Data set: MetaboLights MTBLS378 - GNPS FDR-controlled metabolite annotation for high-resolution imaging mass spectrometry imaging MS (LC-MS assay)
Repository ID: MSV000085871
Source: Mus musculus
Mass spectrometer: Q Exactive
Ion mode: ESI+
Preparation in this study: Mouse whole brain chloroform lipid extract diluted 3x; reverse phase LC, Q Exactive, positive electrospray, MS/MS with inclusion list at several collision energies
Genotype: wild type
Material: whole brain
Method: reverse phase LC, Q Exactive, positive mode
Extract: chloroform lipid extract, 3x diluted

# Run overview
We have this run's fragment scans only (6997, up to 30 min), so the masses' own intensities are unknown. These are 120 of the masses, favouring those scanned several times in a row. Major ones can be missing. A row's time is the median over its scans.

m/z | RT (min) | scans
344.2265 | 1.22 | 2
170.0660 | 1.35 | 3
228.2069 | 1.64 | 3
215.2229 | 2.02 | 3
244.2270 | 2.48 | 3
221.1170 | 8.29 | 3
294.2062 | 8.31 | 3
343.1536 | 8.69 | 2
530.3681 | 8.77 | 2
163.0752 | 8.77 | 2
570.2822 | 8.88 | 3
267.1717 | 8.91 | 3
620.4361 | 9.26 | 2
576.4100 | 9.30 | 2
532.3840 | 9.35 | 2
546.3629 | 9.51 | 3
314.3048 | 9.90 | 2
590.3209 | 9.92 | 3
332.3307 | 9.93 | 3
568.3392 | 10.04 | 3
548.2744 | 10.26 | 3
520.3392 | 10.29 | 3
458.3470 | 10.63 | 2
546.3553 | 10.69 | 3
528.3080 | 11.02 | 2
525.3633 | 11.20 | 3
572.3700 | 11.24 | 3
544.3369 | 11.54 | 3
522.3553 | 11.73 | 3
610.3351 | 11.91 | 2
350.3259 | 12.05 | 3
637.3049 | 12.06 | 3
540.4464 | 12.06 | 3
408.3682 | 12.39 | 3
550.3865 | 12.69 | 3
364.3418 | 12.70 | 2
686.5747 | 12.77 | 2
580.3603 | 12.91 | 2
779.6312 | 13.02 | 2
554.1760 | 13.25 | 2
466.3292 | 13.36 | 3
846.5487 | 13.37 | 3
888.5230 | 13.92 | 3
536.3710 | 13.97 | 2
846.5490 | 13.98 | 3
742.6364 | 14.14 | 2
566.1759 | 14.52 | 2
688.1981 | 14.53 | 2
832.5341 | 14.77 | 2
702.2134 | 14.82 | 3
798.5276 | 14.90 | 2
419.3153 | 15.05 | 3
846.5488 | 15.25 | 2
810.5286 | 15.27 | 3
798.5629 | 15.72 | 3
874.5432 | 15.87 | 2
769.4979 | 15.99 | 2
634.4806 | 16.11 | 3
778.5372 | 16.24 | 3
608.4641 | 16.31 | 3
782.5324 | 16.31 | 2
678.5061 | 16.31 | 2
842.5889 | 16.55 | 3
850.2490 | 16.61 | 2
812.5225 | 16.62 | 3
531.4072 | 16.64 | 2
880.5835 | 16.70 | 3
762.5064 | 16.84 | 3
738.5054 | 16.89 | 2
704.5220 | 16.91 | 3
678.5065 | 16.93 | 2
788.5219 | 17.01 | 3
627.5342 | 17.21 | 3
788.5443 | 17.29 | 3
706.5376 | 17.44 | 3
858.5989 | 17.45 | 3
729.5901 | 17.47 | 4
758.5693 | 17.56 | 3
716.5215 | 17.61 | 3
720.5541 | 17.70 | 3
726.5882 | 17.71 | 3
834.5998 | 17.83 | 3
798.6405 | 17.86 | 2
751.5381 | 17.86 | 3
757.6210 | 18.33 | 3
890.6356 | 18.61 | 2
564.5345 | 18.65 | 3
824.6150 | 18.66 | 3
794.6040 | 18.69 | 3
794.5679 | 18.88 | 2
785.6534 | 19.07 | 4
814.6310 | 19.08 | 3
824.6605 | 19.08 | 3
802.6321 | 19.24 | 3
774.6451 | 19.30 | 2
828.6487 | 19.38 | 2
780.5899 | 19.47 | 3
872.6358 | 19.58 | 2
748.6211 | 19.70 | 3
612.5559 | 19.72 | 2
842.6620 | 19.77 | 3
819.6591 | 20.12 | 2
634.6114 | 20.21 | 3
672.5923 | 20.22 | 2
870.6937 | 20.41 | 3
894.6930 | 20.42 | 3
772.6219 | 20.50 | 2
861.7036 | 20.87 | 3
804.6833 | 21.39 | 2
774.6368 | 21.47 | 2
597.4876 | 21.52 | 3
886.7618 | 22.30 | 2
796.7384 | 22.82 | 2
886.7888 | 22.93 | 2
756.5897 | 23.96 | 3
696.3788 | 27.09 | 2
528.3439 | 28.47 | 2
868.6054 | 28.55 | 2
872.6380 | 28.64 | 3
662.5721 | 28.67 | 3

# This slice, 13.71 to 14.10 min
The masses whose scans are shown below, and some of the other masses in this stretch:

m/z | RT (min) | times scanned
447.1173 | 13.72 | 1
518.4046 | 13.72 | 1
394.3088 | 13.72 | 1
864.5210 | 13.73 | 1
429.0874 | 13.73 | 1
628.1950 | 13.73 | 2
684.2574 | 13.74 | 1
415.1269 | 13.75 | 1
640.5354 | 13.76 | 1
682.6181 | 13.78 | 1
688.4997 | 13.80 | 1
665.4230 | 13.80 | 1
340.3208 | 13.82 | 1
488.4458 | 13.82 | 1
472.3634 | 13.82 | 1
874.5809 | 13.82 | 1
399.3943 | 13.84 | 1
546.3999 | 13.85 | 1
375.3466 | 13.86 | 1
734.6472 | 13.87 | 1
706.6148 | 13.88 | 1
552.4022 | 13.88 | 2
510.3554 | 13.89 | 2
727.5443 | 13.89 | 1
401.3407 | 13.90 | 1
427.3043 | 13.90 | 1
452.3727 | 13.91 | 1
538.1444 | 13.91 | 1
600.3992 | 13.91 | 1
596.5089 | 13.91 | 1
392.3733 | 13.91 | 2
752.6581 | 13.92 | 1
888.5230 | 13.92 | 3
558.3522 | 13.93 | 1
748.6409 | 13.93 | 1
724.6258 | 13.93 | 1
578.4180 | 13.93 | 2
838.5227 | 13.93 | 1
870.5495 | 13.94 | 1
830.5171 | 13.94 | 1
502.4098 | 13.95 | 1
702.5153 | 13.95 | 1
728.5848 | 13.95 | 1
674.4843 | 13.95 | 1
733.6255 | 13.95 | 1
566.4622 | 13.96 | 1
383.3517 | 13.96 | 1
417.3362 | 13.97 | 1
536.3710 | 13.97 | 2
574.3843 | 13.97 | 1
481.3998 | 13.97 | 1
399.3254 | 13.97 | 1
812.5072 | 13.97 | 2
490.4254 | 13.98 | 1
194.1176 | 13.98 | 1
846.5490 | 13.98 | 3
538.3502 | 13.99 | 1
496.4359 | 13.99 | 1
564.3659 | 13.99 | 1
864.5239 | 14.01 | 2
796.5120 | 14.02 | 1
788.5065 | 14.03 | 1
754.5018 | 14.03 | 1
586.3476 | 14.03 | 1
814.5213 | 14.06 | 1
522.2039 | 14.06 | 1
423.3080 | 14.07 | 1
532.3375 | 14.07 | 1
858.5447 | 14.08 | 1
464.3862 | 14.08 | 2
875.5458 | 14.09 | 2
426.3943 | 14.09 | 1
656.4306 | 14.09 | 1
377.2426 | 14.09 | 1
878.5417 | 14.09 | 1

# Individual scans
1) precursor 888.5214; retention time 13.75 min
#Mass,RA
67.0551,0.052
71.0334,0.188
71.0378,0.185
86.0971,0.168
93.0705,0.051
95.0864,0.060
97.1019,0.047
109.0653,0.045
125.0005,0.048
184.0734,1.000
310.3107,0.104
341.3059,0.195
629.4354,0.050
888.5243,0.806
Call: Fragments with one fitting formula: 95.0864 C7H11+, 93.0705 C7H9+, 86.0971 C5H12N+, 67.0551 C5H7+.

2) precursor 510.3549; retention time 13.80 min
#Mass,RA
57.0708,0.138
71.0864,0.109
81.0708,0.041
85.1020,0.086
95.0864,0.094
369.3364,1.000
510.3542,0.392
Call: Lipid: LPE 20:0 (C25H52NO7P, [M+H]+).
Peak assignments:
  510.3542 = C25H53NO7P+ precursor
  369.3364 = C23H45O3+
  95.0864 = C7H11+
  85.1020 = C6H13+
  81.0708 = C6H9+
  71.0864 = C5H11+
  57.0708 = C4H9+

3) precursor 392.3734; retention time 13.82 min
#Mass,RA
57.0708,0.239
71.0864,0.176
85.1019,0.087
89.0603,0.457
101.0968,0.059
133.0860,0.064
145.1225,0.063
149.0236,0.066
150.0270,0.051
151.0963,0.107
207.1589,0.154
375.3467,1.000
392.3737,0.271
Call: Ion formula C22H50NO4+; adduct and structure open.

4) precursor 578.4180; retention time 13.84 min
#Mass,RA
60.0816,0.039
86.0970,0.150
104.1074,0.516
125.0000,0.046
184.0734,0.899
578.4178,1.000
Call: LPC 22:1, C30H60NO7P, [M+H]+; lysophosphatidylcholine by its class-specific fragments.
Peak assignments:
  578.4178 = C30H61NO7P+ precursor
  125.0000 = C2H6O4P+
  104.1074 = C5H14NO+
  86.0970 = C5H12N+
  60.0816 = C3H10N+

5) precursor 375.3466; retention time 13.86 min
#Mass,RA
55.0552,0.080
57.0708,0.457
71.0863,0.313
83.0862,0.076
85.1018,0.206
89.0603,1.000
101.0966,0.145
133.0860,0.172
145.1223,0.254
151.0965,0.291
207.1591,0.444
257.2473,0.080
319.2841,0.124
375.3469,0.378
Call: [M+H]+ of C22H46O4; a weak lead is 1-[2-[2-(2-butoxyethoxy)ethoxy]ethoxy]dodecane, CCCCCCCCCCCCOCCOCCOCCOCCCC or something close to it. Likely class: Organooxygen compounds.
Peak assignments:
  375.3469 = C22H47O4+ precursor
  207.1591 = C10H23O4+
  151.0965 = C6H15O4+
  145.1223 = C8H17O2+
  101.0966 = C6H13O+
  85.1018 = C6H13+
  83.0862 = C6H11+
  71.0863 = C5H11+
  57.0708 = C4H9+
  55.0552 = C4H7+

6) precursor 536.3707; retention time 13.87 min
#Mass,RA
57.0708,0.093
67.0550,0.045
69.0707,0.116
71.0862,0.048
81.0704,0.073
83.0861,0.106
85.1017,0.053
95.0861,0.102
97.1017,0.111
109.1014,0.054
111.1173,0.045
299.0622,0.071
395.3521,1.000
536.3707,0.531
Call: Level 3: LPE 22:1 | C27H54NO7P | [M+H]+. The chain is known only by its carbons and double bonds.
Peak assignments:
  536.3707 = C27H55NO7P+ precursor
  395.3521 = C25H47O3+
  111.1173 = C8H15+
  109.1014 = C8H13+
  97.1017 = C7H13+
  95.0861 = C7H11+
  85.1017 = C6H13+
  83.0861 = C6H11+
  81.0704 = C6H9+
  71.0862 = C5H11+
  69.0707 = C5H9+
  67.0550 = C5H7+
  57.0708 = C4H9+

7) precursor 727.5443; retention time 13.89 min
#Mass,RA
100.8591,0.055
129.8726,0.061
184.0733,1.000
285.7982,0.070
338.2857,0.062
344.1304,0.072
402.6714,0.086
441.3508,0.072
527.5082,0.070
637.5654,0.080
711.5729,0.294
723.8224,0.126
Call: Tentative formulas, best first: C38H76N2NaO9+, score 0.11.

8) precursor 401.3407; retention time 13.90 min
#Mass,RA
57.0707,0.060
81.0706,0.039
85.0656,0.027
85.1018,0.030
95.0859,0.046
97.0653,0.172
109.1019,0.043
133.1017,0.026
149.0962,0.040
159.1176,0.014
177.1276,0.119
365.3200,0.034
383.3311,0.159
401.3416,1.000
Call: Tentatively 7-alpha-hydroxy-4-cholesten-3-one, CC(C)CCCC(C)C1CCC2C3C(O)CC4=CC(=O)CCC4(C)C3CCC12C (C27H44O2, [M+H]+).
Ranked candidates for C27H44O2 [M+H]+:
  7-alpha-hydroxy-4-cholesten-3-one, CC(C)CCCC(C)C1CCC2C3C(O)CC4=CC(=O)CCC4(C)C3CCC12C 0.52
  CC(C)CCCC(C)C1CC(O)C2C3CC=C4CC(=O)CCC4(C)C3CCC12C 0.08
  CC(C)CCCC(C)C1CCC2C3CC(O)C4=CC(=O)CCC4(C)C3CCC12C 0.06
  CC(C)CCCC(C)C1CCC2C3CCC4=CC(=O)CCC4(C)C3C(O)CC12C 0.05
  CC(C)CCCC(C)C1CCC2C3CCC4=CC(=O)CC(O)C4(C)C3CCC12C 0.04
  none of these 0.25
Peak assignments:
  401.3416 = C27H45O2+ precursor
  383.3311 = C27H43O+
  177.1276 = C12H17O+
  159.1176 = C12H15+
  149.0962 = C10H13O+
  133.1017 = C10H13+
  109.1019 = C8H13+
  97.0653 = C6H9O+
  95.0859 = C7H11+
  85.1018 = C6H13+
  85.0656 = C5H9O+
  81.0706 = C6H9+
  57.0707 = C4H9+

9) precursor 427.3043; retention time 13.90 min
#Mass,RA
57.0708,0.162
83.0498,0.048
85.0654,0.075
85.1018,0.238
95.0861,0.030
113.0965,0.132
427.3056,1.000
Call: Tentative formulas, best first: C24H43O6+, score 0.72. If right, neutral C24H42O6, [M+H]+. If C24H43O6+: peaks explained: 113.0965 C7H13O+, 95.0861 C7H11+, 85.1018 C6H13+, 85.0654 C5H9O+, 83.0498 C5H7O+, 57.0708 C4H9+.

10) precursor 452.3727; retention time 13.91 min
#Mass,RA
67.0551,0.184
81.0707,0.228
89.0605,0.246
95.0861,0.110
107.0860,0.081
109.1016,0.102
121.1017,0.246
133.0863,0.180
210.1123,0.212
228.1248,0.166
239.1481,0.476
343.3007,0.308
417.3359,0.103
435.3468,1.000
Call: Ion formula probably C27H50NO4+.

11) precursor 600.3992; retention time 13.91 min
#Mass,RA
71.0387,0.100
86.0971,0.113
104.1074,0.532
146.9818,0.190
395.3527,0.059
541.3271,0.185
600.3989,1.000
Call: Comes out with scan 4, and the two masses fit one molecule, C30H60NO7P, as [M+H]+ there and [M+Na]+ here. Lipid LPC 22:1 (C30H60NO7P, [M+Na]+); chains and positions are not fixed.
Peak assignments:
  600.3989 = C30H60NNaO7P+ precursor
  541.3271 = C27H51NaO7P+
  146.9818 = C2H5NaO4P+
  104.1074 = C5H14NO+
  86.0971 = C5H12N+

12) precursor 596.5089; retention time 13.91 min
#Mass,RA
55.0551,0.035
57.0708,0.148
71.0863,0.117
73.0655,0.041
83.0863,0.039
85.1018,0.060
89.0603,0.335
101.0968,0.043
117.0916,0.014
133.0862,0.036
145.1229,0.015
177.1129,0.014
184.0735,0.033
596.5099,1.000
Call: Ion C32H70NO8+, likely [M+NH4]+ of C32H66O8; structure open.
Ranked candidates for C32H66O8 [M+NH4]+:
  CCCCCCCCCCCCCCCCCCOCCOCCOCCOCCOCCOCCOCCO 0.49
  none of these 0.51
Peak assignments:
  596.5099 = C32H70NO8+ precursor
  145.1229 = C8H17O2+
  117.0916 = C6H13O2+
  101.0968 = C6H13O+
  85.1018 = C6H13+
  83.0863 = C6H11+
  73.0655 = C4H9O+
  71.0863 = C5H11+
  57.0708 = C4H9+
  55.0551 = C4H7+

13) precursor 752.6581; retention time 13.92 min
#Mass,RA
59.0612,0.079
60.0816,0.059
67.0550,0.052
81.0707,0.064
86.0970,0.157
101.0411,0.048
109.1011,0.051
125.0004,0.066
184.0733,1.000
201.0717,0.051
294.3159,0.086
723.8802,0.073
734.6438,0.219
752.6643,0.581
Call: Fragments with one fitting formula: 109.1011 C8H13+, 86.0970 C5H12N+, 81.0707 C6H9+, 67.0550 C5H7+, 60.0816 C3H10N+, 59.0612 C2H7N2+.

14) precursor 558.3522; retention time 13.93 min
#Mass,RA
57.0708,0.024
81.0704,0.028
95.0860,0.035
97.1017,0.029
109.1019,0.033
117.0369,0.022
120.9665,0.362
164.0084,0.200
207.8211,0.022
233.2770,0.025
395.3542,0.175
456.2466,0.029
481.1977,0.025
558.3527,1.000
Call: Comes out with scan 6, and together they fit one molecule, C27H54NO7P, as [M+H]+ there and [M+Na]+ here. That would make the ion C27H54NNaO7P+.
Peak assignments:
  558.3527 = C27H54NNaO7P+ precursor
  395.3542 = C25H47O3+
  164.0084 = C2H8NNaO4P+
  109.1019 = C8H13+
  97.1017 = C7H13+
  95.0860 = C7H11+
  81.0704 = C6H9+
  57.0708 = C4H9+

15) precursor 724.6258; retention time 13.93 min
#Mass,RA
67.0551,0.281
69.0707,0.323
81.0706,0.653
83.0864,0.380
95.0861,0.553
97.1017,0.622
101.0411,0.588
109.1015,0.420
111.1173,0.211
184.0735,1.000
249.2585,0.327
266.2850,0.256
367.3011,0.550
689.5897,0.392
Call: Precursor loses H2O + NH3 to 689.5897. Fragments with one fitting formula: 111.1173 C8H15+, 109.1015 C8H13+, 97.1017 C7H13+, 95.0861 C7H11+, 83.0864 C6H11+, 81.0706 C6H9+, 69.0707 C5H9+, 67.0551 C5H7+.

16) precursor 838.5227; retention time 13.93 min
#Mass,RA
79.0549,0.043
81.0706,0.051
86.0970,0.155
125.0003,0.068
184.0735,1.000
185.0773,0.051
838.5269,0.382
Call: Fragments with one fitting formula: 86.0970 C5H12N+, 81.0706 C6H9+.

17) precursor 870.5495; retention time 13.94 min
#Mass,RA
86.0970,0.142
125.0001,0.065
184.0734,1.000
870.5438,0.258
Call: Ion formula probably C46H81NO12P+.
Ranked candidates:
  CCCCCC(O)C=CC1C(=O)CC(O)C1CCCCCCC(=O)OC(COC(=O)CCCCCCCCc1oc(CCC)c(C)c1C)COP(=O)(O)OCC[N+](C)(C)C as [M+H]+ 0.15
  CCCCCC(O)C=CC1C(=O)CC(O)C1CCCCCCC(=O)OCC(COP(=O)(O)OCC[N+](C)(C)C)OC(=O)CCCCCCCCc1oc(CCC)c(C)c1C as [M+H]+ 0.08
  CCC=CCC(C=CC1C2CC(OO2)C1CC=CCCCC(=O)OC(COC(=O)CCCCCCCC=CCCCCCCCC)COP(=O)([O-])OCC[N+](C)(C)C)OO as [M+H]+ 0.03
  none of these 0.74
Peak assignments:
  870.5438 = C46H81NO12P+ precursor
  125.0001 = C2H6O4P+
  86.0970 = C5H12N+

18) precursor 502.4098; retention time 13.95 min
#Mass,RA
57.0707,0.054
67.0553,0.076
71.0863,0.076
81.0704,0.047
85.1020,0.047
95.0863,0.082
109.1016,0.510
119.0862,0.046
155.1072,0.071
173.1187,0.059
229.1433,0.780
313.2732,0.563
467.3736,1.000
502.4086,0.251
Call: Ion formula probably C28H56NO6+.
Peak assignments:
  502.4086 = C28H56NO6+ precursor
  467.3736 = C28H51O5+
  173.1187 = C9H17O3+
  155.1072 = C9H15O2+
  119.0862 = C9H11+
  109.1016 = C8H13+
  95.0863 = C7H11+
  85.1020 = C6H13+
  81.0704 = C6H9+
  71.0863 = C5H11+
  67.0553 = C5H7+
  57.0707 = C4H9+

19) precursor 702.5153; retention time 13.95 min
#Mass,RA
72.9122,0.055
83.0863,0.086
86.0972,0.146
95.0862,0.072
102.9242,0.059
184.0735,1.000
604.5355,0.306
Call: Fragments with one fitting formula: 95.0862 C7H11+, 86.0972 C5H12N+, 83.0863 C6H11+.

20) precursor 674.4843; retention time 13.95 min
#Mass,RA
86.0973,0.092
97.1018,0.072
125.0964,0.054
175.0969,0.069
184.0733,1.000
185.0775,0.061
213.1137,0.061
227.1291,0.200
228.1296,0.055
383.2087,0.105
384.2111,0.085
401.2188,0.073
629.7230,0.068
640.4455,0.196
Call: Fragments with one fitting formula: 125.0964 C8H13O+, 97.1018 C7H13+, 86.0973 C5H12N+.

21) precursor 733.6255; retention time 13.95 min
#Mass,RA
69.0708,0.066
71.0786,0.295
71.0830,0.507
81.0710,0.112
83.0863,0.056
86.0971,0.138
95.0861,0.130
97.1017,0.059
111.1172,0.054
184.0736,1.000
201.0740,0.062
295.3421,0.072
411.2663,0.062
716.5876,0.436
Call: Fragments with one fitting formula: 111.1172 C8H15+, 97.1017 C7H13+, 95.0861 C7H11+, 86.0971 C5H12N+, 83.0863 C6H11+, 69.0708 C5H9+.

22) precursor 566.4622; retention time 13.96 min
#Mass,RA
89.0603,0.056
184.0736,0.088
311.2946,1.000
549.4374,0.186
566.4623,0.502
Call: Ion formula probably C30H64NO8+.
Peak assignments:
  566.4623 = C30H64NO8+ precursor
  549.4374 = C30H61O8+
  311.2946 = C20H39O2+

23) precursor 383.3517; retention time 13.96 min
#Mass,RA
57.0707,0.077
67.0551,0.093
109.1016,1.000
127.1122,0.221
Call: Ion formula C24H47O3+; adduct and structure open. Likely class: Fatty Acyls.
Peak assignments:
  127.1122 = C8H15O+
  109.1016 = C8H13+
  67.0551 = C5H7+
  57.0707 = C4H9+

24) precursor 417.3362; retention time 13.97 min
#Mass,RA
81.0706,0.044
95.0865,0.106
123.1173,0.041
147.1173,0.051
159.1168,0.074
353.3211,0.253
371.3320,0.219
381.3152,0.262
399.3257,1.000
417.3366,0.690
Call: Ion C27H45O3+, likely [M+H]+ of C27H44O3; structure open. Likely class: Steroids and steroid derivatives.
Peak assignments:
  417.3366 = C27H45O3+ precursor
  399.3257 = C27H43O2+
  381.3152 = C27H41O+
  371.3320 = C26H43O+
  353.3211 = C26H41+
  159.1168 = C12H15+
  147.1173 = C11H15+
  123.1173 = C9H15+
  95.0865 = C7H11+
  81.0706 = C6H9+

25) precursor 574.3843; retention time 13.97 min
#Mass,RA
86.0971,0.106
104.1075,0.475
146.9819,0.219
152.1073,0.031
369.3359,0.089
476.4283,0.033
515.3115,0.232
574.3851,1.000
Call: Ion C28H58NNaO7P+, likely [M+Na]+ of C28H58NO7P; structure open. Likely class: Glycerophospholipids.
Peak assignments:
  574.3851 = C28H58NNaO7P+ precursor
  515.3115 = C25H49NaO7P+
  152.1073 = C9H14NO+
  146.9819 = C2H5NaO4P+
  104.1075 = C5H14NO+
  86.0971 = C5H12N+

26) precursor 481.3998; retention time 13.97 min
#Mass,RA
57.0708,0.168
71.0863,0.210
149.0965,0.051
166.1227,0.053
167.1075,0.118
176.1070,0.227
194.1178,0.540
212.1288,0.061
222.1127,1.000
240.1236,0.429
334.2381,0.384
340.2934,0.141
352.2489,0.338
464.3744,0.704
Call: Ion formula C28H53N2O4+; adduct and structure open. Likely class: Fatty Acyls.
Peak assignments:
  464.3744 = C28H50NO4+
  352.2489 = C20H34NO4+
  240.1236 = C12H18NO4+
  222.1127 = C12H16NO3+
  212.1288 = C11H18NO3+
  194.1178 = C11H16NO2+
  176.1070 = C11H14NO+
  167.1075 = C10H15O2+
  166.1227 = C10H16NO+
  149.0965 = C10H13O+
  71.0863 = C5H11+
  57.0708 = C4H9+

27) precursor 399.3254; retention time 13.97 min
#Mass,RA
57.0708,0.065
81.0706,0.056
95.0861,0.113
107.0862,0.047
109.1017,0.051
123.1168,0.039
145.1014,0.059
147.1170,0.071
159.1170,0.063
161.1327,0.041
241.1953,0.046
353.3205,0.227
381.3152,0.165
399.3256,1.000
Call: Appears at about the same time as scan 24, and together they fit one molecule, C27H44O3, as [M+H]+ there and [M+H-H2O]+ here. So this ion is probably C27H43O2+.
Peak assignments:
  399.3256 = C27H43O2+ precursor
  381.3152 = C27H41O+
  353.3205 = C26H41+
  241.1953 = C18H25+
  161.1327 = C12H17+
  159.1170 = C12H15+
  147.1170 = C11H15+
  145.1014 = C11H13+
  123.1168 = C9H15+
  109.1017 = C8H13+
  107.0862 = C8H11+
  95.0861 = C7H11+
  81.0706 = C6H9+
  57.0708 = C4H9+

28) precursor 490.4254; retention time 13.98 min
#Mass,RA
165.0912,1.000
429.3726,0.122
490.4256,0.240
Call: Ion formula C31H56NO3+; adduct and structure open.
Peak assignments:
  490.4256 = C31H56NO3+ precursor
  165.0912 = C10H13O2+

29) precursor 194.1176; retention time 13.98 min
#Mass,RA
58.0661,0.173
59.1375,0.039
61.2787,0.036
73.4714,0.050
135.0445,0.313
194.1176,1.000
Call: [M]+ of C11H16NO2; a weak lead is (4-carboxyphenyl)methyl-trimethylazanium, C[N+](C)(C)Cc1ccc(C(=O)O)cc1 or something close to it.
Ranked candidates for C11H16NO2 [M]+:
  (4-carboxyphenyl)methyl-trimethylazanium, C[N+](C)(C)Cc1ccc(C(=O)O)cc1 0.18
  (3-carboxyphenyl)methyl-trimethylazanium, C[N+](C)(C)Cc1cccc(C(=O)O)c1 0.06
  none of these 0.76
Peak assignments:
  194.1176 = C11H16NO2+ precursor
  135.0445 = C8H7O2+
  58.0661 = C3H8N+

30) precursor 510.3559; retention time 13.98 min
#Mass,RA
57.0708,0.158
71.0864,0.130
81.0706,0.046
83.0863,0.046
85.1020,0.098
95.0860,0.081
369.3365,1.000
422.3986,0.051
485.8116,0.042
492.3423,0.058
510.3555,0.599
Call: lysophosphatidylethanolamine; LPE 20:0; C25H52NO7P; [M+H]+.
Peak assignments:
  510.3555 = C25H53NO7P+ precursor
  369.3365 = C23H45O3+
  95.0860 = C7H11+
  85.1020 = C6H13+
  83.0863 = C6H11+
  81.0706 = C6H9+
  71.0864 = C5H11+
  57.0708 = C4H9+

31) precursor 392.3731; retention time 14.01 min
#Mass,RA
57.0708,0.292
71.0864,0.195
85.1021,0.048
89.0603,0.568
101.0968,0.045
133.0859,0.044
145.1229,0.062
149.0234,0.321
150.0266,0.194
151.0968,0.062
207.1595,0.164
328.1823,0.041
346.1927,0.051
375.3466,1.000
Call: Elutes with scan 5, and the two masses fit one molecule, C22H46O4, as [M+H]+ there and [M+NH4]+ here. So this ion is probably C22H50NO4+.

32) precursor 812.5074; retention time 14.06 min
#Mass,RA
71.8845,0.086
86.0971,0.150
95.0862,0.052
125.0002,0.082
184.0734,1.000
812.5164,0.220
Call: Fragments with one fitting formula: 95.0862 C7H11+, 86.0971 C5H12N+.

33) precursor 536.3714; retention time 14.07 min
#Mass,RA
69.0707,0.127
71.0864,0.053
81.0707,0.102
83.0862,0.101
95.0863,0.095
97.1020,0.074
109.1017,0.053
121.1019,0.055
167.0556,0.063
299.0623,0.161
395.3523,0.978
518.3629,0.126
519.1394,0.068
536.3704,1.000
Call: [M+H]+ of LPE 22:1, C27H54NO7P (rule-based lipid annotation). The chain is known only by its carbons and double bonds.
Peak assignments:
  536.3704 = C27H55NO7P+ precursor
  518.3629 = C27H53NO6P+
  395.3523 = C25H47O3+
  121.1019 = C9H13+
  109.1017 = C8H13+
  97.1020 = C7H13+
  95.0863 = C7H11+
  83.0862 = C6H11+
  81.0707 = C6H9+
  71.0864 = C5H11+
  69.0707 = C5H9+

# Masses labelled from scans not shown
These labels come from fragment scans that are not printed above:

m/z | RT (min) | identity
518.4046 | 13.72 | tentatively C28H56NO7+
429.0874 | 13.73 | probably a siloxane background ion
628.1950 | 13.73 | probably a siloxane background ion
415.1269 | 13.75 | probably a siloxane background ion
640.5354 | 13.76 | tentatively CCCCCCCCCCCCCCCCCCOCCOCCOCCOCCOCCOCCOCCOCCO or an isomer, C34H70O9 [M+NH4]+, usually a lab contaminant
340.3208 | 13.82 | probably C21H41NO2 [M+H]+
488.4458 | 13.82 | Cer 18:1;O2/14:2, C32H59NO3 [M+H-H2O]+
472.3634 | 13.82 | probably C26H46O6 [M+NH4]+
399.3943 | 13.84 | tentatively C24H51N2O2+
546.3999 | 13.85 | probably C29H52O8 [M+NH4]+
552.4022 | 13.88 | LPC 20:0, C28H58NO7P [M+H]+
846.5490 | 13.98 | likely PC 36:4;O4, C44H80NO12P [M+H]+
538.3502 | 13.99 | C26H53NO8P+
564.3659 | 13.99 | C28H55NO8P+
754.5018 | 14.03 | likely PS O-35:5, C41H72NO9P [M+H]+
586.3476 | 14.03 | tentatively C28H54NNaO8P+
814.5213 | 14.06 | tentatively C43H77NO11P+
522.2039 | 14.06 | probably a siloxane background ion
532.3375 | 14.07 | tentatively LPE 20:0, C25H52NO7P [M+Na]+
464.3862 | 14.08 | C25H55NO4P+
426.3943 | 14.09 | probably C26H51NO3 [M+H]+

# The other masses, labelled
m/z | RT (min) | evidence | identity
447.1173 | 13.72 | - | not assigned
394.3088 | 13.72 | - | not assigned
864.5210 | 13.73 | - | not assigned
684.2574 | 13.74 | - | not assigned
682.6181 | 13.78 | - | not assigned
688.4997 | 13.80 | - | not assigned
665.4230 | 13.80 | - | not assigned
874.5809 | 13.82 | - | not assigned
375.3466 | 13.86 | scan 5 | tentatively 1-[2-[2-(2-butoxyethoxy)ethoxy]ethoxy]dodecane or an isomer, C22H46O4 [M+H]+, usually a lab contaminant
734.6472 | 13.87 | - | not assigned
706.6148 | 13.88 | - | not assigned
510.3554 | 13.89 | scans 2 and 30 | LPE 20:0, C25H52NO7P [M+H]+
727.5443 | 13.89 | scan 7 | not assigned
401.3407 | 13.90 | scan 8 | tentatively 7-alpha-hydroxy-4-cholesten-3-one, C27H44O2 [M+H]+
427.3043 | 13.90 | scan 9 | not assigned
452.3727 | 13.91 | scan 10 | tentatively C27H50NO4+
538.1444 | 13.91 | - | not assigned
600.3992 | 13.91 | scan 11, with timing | probably [M+Na]+ of the molecule that gives 578.4180 (LPC 22:1)
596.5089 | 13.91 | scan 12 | probably C32H66O8 [M+NH4]+
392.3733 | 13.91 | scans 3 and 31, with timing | probably [M+NH4]+ of the molecule that gives 375.3466 (C22H46O4), usually a lab contaminant
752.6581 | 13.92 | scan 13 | not assigned
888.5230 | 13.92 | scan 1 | not assigned
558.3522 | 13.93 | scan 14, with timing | probably [M+Na]+ of the molecule that gives 536.3710 (LPE 22:1)
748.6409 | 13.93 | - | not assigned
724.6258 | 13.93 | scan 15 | not assigned
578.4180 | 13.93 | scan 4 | LPC 22:1, C30H60NO7P [M+H]+
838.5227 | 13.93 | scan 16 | not assigned
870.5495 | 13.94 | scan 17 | tentatively C46H81NO12P+
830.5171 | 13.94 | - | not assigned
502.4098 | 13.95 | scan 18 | tentatively C28H56NO6+
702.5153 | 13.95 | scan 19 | not assigned
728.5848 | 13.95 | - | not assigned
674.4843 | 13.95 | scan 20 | not assigned
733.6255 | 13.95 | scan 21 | not assigned
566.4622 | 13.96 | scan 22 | tentatively C30H64NO8+
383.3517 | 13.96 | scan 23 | C24H47O3+
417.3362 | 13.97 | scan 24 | probably C27H44O3 [M+H]+
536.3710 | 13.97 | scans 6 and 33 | LPE 22:1, C27H54NO7P [M+H]+
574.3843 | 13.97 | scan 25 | probably C28H58NO7P [M+Na]+
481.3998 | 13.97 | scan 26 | C28H53N2O4+
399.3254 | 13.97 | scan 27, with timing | probably [M+H-H2O]+ of the molecule that gives 417.3362 (C27H44O3)
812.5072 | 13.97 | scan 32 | not assigned
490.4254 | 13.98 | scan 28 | C31H56NO3+
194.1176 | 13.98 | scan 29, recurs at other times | tentatively (4-carboxyphenyl)methyl-trimethylazanium or an isomer, C11H16NO2 [M]+, usually a lab contaminant (perhaps background, or a peak's tail)
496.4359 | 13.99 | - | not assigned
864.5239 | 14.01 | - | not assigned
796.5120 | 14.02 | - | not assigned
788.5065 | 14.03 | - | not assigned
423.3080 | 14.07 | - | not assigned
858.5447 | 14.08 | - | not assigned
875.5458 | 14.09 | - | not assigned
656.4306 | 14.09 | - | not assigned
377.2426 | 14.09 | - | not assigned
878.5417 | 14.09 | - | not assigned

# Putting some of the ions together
- At 13.86 min, 2 masses probably come from one molecule, tentatively 1-[2-[2-(2-butoxyethoxy)ethoxy]ethoxy]dodecane or an isomer (C22H46O4), usually a lab contaminant: 375.3466 [M+H]+ and 392.3733 [M+NH4]+.
- At 13.93 min, 2 masses probably come from one molecule, LPC 22:1 (C30H60NO7P): 578.4180 [M+H]+ and 600.3992 [M+Na]+.
- At 13.97 min, 2 masses probably come from one molecule, C27H44O3: 417.3362 [M+H]+ and 399.3254 [M+H-H2O]+.
- At 13.97 min, 2 masses probably come from one molecule, LPE 22:1 (C27H54NO7P): 536.3710 [M+H]+ and 558.3522 [M+Na]+.